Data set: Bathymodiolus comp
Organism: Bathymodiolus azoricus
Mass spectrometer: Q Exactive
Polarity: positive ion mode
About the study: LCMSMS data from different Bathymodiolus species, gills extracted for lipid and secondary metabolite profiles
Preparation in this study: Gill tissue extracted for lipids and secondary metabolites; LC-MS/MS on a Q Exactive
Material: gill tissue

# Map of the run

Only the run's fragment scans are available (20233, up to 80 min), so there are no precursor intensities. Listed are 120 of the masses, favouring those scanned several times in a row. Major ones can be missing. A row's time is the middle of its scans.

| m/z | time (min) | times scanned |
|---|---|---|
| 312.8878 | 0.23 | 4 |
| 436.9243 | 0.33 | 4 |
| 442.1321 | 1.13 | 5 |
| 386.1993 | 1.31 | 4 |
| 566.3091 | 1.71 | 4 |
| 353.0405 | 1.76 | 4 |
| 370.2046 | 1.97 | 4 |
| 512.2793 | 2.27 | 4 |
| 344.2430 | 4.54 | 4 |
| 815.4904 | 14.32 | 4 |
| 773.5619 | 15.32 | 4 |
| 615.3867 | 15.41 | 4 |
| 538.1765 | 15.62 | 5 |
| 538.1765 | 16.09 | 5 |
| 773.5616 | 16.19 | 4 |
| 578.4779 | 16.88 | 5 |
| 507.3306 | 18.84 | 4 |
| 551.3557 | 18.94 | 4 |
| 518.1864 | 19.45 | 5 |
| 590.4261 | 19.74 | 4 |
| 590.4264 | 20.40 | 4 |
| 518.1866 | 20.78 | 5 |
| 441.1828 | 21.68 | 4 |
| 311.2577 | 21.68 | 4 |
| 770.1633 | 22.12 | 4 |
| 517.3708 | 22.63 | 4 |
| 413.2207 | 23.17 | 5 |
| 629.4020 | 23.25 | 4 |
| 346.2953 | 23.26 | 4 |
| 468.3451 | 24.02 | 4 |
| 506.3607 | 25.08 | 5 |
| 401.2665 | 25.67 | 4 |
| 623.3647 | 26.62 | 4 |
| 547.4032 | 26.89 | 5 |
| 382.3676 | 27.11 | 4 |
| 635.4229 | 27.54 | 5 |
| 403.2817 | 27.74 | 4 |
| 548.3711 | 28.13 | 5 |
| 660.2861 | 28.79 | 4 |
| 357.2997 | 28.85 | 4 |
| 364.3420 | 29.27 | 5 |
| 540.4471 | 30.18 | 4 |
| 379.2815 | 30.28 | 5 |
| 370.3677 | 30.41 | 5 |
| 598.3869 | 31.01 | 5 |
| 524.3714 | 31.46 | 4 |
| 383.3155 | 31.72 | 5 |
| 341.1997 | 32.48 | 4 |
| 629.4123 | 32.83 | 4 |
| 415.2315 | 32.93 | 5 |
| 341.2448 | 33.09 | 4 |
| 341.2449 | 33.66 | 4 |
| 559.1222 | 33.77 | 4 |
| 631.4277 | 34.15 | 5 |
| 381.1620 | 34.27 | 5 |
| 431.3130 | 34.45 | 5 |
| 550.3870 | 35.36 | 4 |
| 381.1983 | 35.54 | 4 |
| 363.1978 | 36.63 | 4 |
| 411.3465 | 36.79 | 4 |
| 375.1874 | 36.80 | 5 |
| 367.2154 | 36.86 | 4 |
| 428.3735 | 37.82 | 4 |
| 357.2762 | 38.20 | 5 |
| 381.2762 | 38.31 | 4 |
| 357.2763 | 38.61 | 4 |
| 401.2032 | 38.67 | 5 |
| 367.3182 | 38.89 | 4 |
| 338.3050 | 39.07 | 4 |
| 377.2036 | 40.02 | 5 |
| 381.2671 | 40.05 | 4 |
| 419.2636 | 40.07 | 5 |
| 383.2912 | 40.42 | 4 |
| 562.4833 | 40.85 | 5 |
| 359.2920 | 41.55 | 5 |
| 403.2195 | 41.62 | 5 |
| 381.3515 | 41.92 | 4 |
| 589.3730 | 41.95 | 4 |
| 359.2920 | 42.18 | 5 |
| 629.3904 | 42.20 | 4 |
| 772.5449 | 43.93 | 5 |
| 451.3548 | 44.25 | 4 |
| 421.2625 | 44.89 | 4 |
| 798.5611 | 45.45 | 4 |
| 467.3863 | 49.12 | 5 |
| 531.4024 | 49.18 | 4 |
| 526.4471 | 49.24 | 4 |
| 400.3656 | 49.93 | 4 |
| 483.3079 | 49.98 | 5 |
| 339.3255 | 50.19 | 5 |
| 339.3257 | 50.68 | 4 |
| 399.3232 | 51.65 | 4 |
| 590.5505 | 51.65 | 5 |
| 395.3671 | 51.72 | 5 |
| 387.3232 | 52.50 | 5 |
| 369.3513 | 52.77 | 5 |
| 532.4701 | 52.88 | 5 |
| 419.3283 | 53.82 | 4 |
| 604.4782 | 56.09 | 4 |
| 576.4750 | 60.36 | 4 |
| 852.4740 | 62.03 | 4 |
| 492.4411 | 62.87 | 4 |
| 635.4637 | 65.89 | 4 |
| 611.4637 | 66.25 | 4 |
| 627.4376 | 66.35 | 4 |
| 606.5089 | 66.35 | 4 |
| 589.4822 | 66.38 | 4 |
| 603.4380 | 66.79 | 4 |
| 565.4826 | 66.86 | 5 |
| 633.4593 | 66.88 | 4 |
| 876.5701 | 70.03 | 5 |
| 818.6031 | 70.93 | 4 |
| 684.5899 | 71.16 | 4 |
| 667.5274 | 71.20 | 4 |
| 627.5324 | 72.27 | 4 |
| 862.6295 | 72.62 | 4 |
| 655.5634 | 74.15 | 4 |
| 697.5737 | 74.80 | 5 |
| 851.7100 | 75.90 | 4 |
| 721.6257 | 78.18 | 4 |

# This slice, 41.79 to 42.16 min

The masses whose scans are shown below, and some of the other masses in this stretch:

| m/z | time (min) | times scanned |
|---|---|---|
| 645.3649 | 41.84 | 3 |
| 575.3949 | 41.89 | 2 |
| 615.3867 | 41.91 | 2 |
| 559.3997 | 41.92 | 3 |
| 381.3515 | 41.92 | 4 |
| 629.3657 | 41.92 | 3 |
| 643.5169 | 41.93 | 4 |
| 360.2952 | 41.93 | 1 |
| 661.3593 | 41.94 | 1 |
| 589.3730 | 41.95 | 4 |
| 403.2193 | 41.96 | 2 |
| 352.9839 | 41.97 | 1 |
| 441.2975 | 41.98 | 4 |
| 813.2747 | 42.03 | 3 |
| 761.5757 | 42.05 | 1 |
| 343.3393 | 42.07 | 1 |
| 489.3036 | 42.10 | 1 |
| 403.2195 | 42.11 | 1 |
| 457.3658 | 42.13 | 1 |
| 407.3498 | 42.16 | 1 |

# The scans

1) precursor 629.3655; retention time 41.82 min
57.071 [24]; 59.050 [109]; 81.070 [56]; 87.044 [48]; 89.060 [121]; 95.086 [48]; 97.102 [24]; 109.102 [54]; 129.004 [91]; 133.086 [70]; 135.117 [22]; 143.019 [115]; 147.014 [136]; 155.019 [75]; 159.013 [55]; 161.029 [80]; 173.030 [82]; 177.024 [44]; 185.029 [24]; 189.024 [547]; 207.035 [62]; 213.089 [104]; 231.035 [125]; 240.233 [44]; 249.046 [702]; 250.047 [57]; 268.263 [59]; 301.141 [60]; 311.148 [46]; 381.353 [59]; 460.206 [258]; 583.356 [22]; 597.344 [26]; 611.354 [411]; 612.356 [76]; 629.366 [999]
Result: Small ions: 109.102 C8H13+, 95.086 C7H11+, 89.060 C4H9O2+, 87.044 C4H7O2+, 81.070 C6H9+. Commonly read as 89.060 (polyethylene glycol unit), though other structures fit.

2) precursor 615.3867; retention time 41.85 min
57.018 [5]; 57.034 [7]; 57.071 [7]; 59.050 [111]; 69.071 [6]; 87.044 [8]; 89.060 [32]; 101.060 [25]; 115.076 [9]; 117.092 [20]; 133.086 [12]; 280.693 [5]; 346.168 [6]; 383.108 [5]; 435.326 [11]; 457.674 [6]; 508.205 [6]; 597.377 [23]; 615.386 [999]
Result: Assigned ions: 101.060 C5H9O2+, 59.050 C3H7O+. Best ion formula, uncertain: C34H56NaO8+. (p = 0.66)

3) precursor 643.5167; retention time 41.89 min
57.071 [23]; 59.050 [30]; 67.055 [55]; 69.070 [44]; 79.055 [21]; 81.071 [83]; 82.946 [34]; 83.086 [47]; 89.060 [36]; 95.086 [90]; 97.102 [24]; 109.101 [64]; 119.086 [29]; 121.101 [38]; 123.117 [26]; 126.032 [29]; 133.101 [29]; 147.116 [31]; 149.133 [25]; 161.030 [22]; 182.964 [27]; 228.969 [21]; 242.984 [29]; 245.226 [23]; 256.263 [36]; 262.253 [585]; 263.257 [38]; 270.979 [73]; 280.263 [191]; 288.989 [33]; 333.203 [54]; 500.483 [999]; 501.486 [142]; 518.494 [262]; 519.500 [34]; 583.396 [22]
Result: Assigned ions: 518.494 C34H64NO2+, 500.483 C34H62NO+, 262.253 C18H32N+. [M+H]+ of C36H71N2O5P; a weak lead is CCCCCCCCCC=CCCC=CC(O)C(COP(=O)(O)CCN)NC(=O)CCCCCCCCCCCCCCC or something close to it. (p = 0.52). Likely class: Sphingolipids.
Chance of each structure for C36H71N2O5P [M+H]+:
  CCCCCCCCCC=CCCC=CC(O)C(COP(=O)(O)CCN)NC(=O)CCCCCCCCCCCCCCC 0.38
  none of these 0.62

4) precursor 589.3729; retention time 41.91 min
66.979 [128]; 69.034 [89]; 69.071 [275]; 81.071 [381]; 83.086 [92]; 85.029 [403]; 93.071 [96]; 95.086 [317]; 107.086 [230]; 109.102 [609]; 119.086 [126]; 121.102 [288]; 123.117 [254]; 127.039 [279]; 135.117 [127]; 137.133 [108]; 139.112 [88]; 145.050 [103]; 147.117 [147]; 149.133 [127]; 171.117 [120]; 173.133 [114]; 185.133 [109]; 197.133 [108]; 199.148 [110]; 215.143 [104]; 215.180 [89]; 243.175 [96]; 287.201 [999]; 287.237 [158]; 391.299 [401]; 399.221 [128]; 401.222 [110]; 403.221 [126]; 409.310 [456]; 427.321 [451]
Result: Best ion formula, uncertain: C34H53O8+. This scan alone may not settle the call. (p = 0.64)

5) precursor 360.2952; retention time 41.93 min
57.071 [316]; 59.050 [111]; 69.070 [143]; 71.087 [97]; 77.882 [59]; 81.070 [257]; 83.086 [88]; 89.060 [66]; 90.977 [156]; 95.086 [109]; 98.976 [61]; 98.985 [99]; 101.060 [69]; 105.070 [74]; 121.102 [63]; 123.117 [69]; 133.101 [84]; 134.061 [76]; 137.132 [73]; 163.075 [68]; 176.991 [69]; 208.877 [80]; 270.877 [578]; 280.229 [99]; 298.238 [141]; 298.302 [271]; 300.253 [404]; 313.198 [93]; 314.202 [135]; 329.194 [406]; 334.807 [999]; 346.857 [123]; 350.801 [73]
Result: Small ions: 133.101 C10H13+, 95.086 C7H11+, 83.086 C6H11+, 81.070 C6H9+, 69.070 C5H9+.

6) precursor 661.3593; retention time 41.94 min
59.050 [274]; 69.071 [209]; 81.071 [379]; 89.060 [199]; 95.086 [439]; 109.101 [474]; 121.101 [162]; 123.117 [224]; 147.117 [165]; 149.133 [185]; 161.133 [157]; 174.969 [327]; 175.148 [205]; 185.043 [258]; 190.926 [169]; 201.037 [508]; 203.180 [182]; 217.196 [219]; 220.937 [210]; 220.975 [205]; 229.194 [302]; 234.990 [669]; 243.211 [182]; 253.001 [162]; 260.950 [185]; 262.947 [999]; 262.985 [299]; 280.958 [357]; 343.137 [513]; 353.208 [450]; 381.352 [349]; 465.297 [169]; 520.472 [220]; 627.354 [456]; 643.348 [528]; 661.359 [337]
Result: Fragments: 643.348 C34H52NaO10+, 343.137 C14H24NaO8+, 201.037 C6H10NaO6+, 109.101 C8H13+. C34H54NaO11+; most likely C34H54O11 as [M+Na]+. No structure assigned. (p = 0.80)

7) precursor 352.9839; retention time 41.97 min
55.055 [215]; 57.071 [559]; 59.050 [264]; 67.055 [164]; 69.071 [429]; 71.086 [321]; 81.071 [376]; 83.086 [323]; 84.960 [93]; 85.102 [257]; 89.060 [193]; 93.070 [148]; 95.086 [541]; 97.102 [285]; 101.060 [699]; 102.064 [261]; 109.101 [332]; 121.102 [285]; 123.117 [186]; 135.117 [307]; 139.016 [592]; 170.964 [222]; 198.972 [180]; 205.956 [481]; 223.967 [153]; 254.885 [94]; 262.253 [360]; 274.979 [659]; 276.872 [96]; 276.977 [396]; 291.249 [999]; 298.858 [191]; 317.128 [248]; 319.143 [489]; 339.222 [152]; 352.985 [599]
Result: Small ions: 109.101 C8H13+, 101.060 C5H9O2+, 95.086 C7H11+, 81.071 C6H9+, 69.071 C5H9+.

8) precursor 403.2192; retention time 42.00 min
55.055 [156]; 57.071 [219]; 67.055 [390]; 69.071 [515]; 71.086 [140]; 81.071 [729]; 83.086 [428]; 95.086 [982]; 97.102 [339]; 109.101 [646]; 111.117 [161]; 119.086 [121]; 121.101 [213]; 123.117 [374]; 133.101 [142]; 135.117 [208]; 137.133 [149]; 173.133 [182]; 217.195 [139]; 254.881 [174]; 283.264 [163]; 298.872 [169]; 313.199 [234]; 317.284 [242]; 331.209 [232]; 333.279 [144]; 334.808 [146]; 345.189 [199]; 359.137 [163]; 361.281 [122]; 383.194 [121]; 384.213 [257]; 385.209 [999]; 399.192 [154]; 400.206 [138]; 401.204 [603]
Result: Ranked ion formulas (unconfirmed): C17H31N4O7+ 0.29. Neutral losses: H2O to 385.209. Small ions: 109.101 C8H13+, 95.086 C7H11+, 83.086 C6H11+, 81.071 C6H9+, 69.071 C5H9+.

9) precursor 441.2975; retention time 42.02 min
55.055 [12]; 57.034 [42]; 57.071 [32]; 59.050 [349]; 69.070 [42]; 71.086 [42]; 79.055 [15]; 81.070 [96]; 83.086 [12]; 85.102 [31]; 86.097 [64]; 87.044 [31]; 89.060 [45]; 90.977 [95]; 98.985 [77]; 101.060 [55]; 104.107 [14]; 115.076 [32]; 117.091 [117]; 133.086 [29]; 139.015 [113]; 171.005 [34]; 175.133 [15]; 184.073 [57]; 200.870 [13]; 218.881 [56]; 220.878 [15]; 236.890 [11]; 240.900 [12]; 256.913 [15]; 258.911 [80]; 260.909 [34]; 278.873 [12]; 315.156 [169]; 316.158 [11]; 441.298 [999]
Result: Small ions: 117.091 C6H13O2+, 101.060 C5H9O2+, 89.060 C4H9O2+, 86.097 C5H12N+, 81.070 C6H9+.

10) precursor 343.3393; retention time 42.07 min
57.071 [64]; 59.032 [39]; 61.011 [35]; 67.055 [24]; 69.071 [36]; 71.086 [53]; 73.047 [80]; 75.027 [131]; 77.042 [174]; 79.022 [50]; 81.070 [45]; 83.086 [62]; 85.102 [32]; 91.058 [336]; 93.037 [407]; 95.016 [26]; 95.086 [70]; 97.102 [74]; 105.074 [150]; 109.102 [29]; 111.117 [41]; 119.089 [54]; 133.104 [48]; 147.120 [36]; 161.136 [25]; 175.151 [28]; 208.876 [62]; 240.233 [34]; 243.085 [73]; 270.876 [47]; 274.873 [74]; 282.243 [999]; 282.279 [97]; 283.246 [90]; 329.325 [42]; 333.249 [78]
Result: Small ions: 97.102 C7H13+, 95.086 C7H11+, 83.086 C6H11+, 71.086 C5H11+.

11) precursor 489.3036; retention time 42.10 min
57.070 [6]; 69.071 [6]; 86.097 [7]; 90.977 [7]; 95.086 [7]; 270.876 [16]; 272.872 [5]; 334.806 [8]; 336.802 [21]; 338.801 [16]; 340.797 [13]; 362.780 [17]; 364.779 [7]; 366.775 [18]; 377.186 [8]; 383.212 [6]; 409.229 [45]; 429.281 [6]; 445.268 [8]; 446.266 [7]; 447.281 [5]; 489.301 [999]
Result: Small ions: 95.086 C7H11+, 86.097 C5H12N+, 69.071 C5H9+, 57.070 C4H9+. Commonly read as 86.097 (leucine or isoleucine immonium), though other structures fit.

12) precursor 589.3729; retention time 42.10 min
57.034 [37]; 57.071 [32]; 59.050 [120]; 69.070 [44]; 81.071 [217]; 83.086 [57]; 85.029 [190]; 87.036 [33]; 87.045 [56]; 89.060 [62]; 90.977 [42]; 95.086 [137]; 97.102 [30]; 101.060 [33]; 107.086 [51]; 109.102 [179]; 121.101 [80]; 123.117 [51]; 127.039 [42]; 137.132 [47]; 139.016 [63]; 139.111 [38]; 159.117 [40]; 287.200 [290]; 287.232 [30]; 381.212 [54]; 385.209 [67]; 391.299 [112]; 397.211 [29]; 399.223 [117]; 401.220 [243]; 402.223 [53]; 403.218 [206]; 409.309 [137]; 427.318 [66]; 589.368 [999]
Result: Small ions: 109.102 C8H13+, 95.086 C7H11+, 85.029 C4H5O2+, 81.071 C6H9+, 59.050 C3H7O+.

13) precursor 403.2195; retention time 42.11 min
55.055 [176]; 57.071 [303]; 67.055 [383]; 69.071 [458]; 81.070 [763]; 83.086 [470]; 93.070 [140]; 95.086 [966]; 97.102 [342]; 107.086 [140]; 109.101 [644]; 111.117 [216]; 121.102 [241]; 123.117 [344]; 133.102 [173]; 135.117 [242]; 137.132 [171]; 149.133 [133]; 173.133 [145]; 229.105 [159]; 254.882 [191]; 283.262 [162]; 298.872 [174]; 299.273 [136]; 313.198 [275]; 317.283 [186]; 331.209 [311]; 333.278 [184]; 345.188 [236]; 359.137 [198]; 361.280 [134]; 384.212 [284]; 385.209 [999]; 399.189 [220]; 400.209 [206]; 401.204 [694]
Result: Neutral losses: H2O to 385.209. Small ions: 109.101 C8H13+, 95.086 C7H11+, 83.086 C6H11+, 81.070 C6H9+, 69.071 C5H9+.

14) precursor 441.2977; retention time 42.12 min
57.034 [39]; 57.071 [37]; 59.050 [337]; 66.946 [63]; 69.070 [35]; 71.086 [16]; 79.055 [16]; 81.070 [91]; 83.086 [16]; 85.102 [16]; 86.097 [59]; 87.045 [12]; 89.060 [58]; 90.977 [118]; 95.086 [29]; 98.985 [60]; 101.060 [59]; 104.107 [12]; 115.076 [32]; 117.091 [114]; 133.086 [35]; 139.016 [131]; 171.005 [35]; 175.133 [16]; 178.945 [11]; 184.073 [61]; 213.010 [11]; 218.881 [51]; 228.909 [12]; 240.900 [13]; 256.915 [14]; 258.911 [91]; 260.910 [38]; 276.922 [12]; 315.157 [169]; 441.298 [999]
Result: Small ions: 117.091 C6H13O2+, 101.060 C5H9O2+, 89.060 C4H9O2+, 86.097 C5H12N+, 81.070 C6H9+. Commonly read as 89.060 (polyethylene glycol unit), though other structures fit.

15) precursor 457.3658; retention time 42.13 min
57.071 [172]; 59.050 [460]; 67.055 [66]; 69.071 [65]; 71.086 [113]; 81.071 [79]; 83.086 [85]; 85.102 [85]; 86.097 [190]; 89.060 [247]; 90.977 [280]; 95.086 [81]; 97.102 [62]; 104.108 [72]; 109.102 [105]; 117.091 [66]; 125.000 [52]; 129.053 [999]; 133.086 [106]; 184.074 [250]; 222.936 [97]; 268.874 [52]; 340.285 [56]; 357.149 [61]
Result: Small ions: 133.086 C6H13O3+, 109.102 C8H13+, 89.060 C4H9O2+, 86.097 C5H12N+, 71.086 C5H11+. Commonly read as 89.060 (polyethylene glycol unit), though other structures fit.

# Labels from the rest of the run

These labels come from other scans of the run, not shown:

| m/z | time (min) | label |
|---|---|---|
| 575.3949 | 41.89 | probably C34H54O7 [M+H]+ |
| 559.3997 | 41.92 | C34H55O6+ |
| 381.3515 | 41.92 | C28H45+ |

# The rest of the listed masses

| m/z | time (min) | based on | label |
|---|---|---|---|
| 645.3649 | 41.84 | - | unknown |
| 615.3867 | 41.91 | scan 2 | tentatively C34H56NaO8+ |
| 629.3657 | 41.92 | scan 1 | unknown |
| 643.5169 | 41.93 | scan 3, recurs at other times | tentatively CCCCCCCCCC=CCCC=CC(O)C(COP(=O)(O)CCN)NC(=O)CCCCCCCCCCCCCCC or an isomer, C36H71N2O5P [M+H]+ (perhaps background, or a peak's tail) |
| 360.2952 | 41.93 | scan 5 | unknown |
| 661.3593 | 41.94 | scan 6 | probably C34H54O11 [M+Na]+ |
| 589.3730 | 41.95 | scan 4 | tentatively C34H53O8+ |
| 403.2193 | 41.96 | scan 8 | unknown |
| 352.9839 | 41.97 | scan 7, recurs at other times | unknown (perhaps background, or a peak's tail) |
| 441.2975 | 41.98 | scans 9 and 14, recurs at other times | unknown (perhaps background, or a peak's tail) |
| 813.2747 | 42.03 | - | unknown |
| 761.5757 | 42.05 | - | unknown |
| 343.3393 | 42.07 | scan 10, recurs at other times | unknown (perhaps background, or a peak's tail) |
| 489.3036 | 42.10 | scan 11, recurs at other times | unknown (perhaps background, or a peak's tail) |
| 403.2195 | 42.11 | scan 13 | unknown |
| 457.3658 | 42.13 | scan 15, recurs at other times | unknown (perhaps background, or a peak's tail) |
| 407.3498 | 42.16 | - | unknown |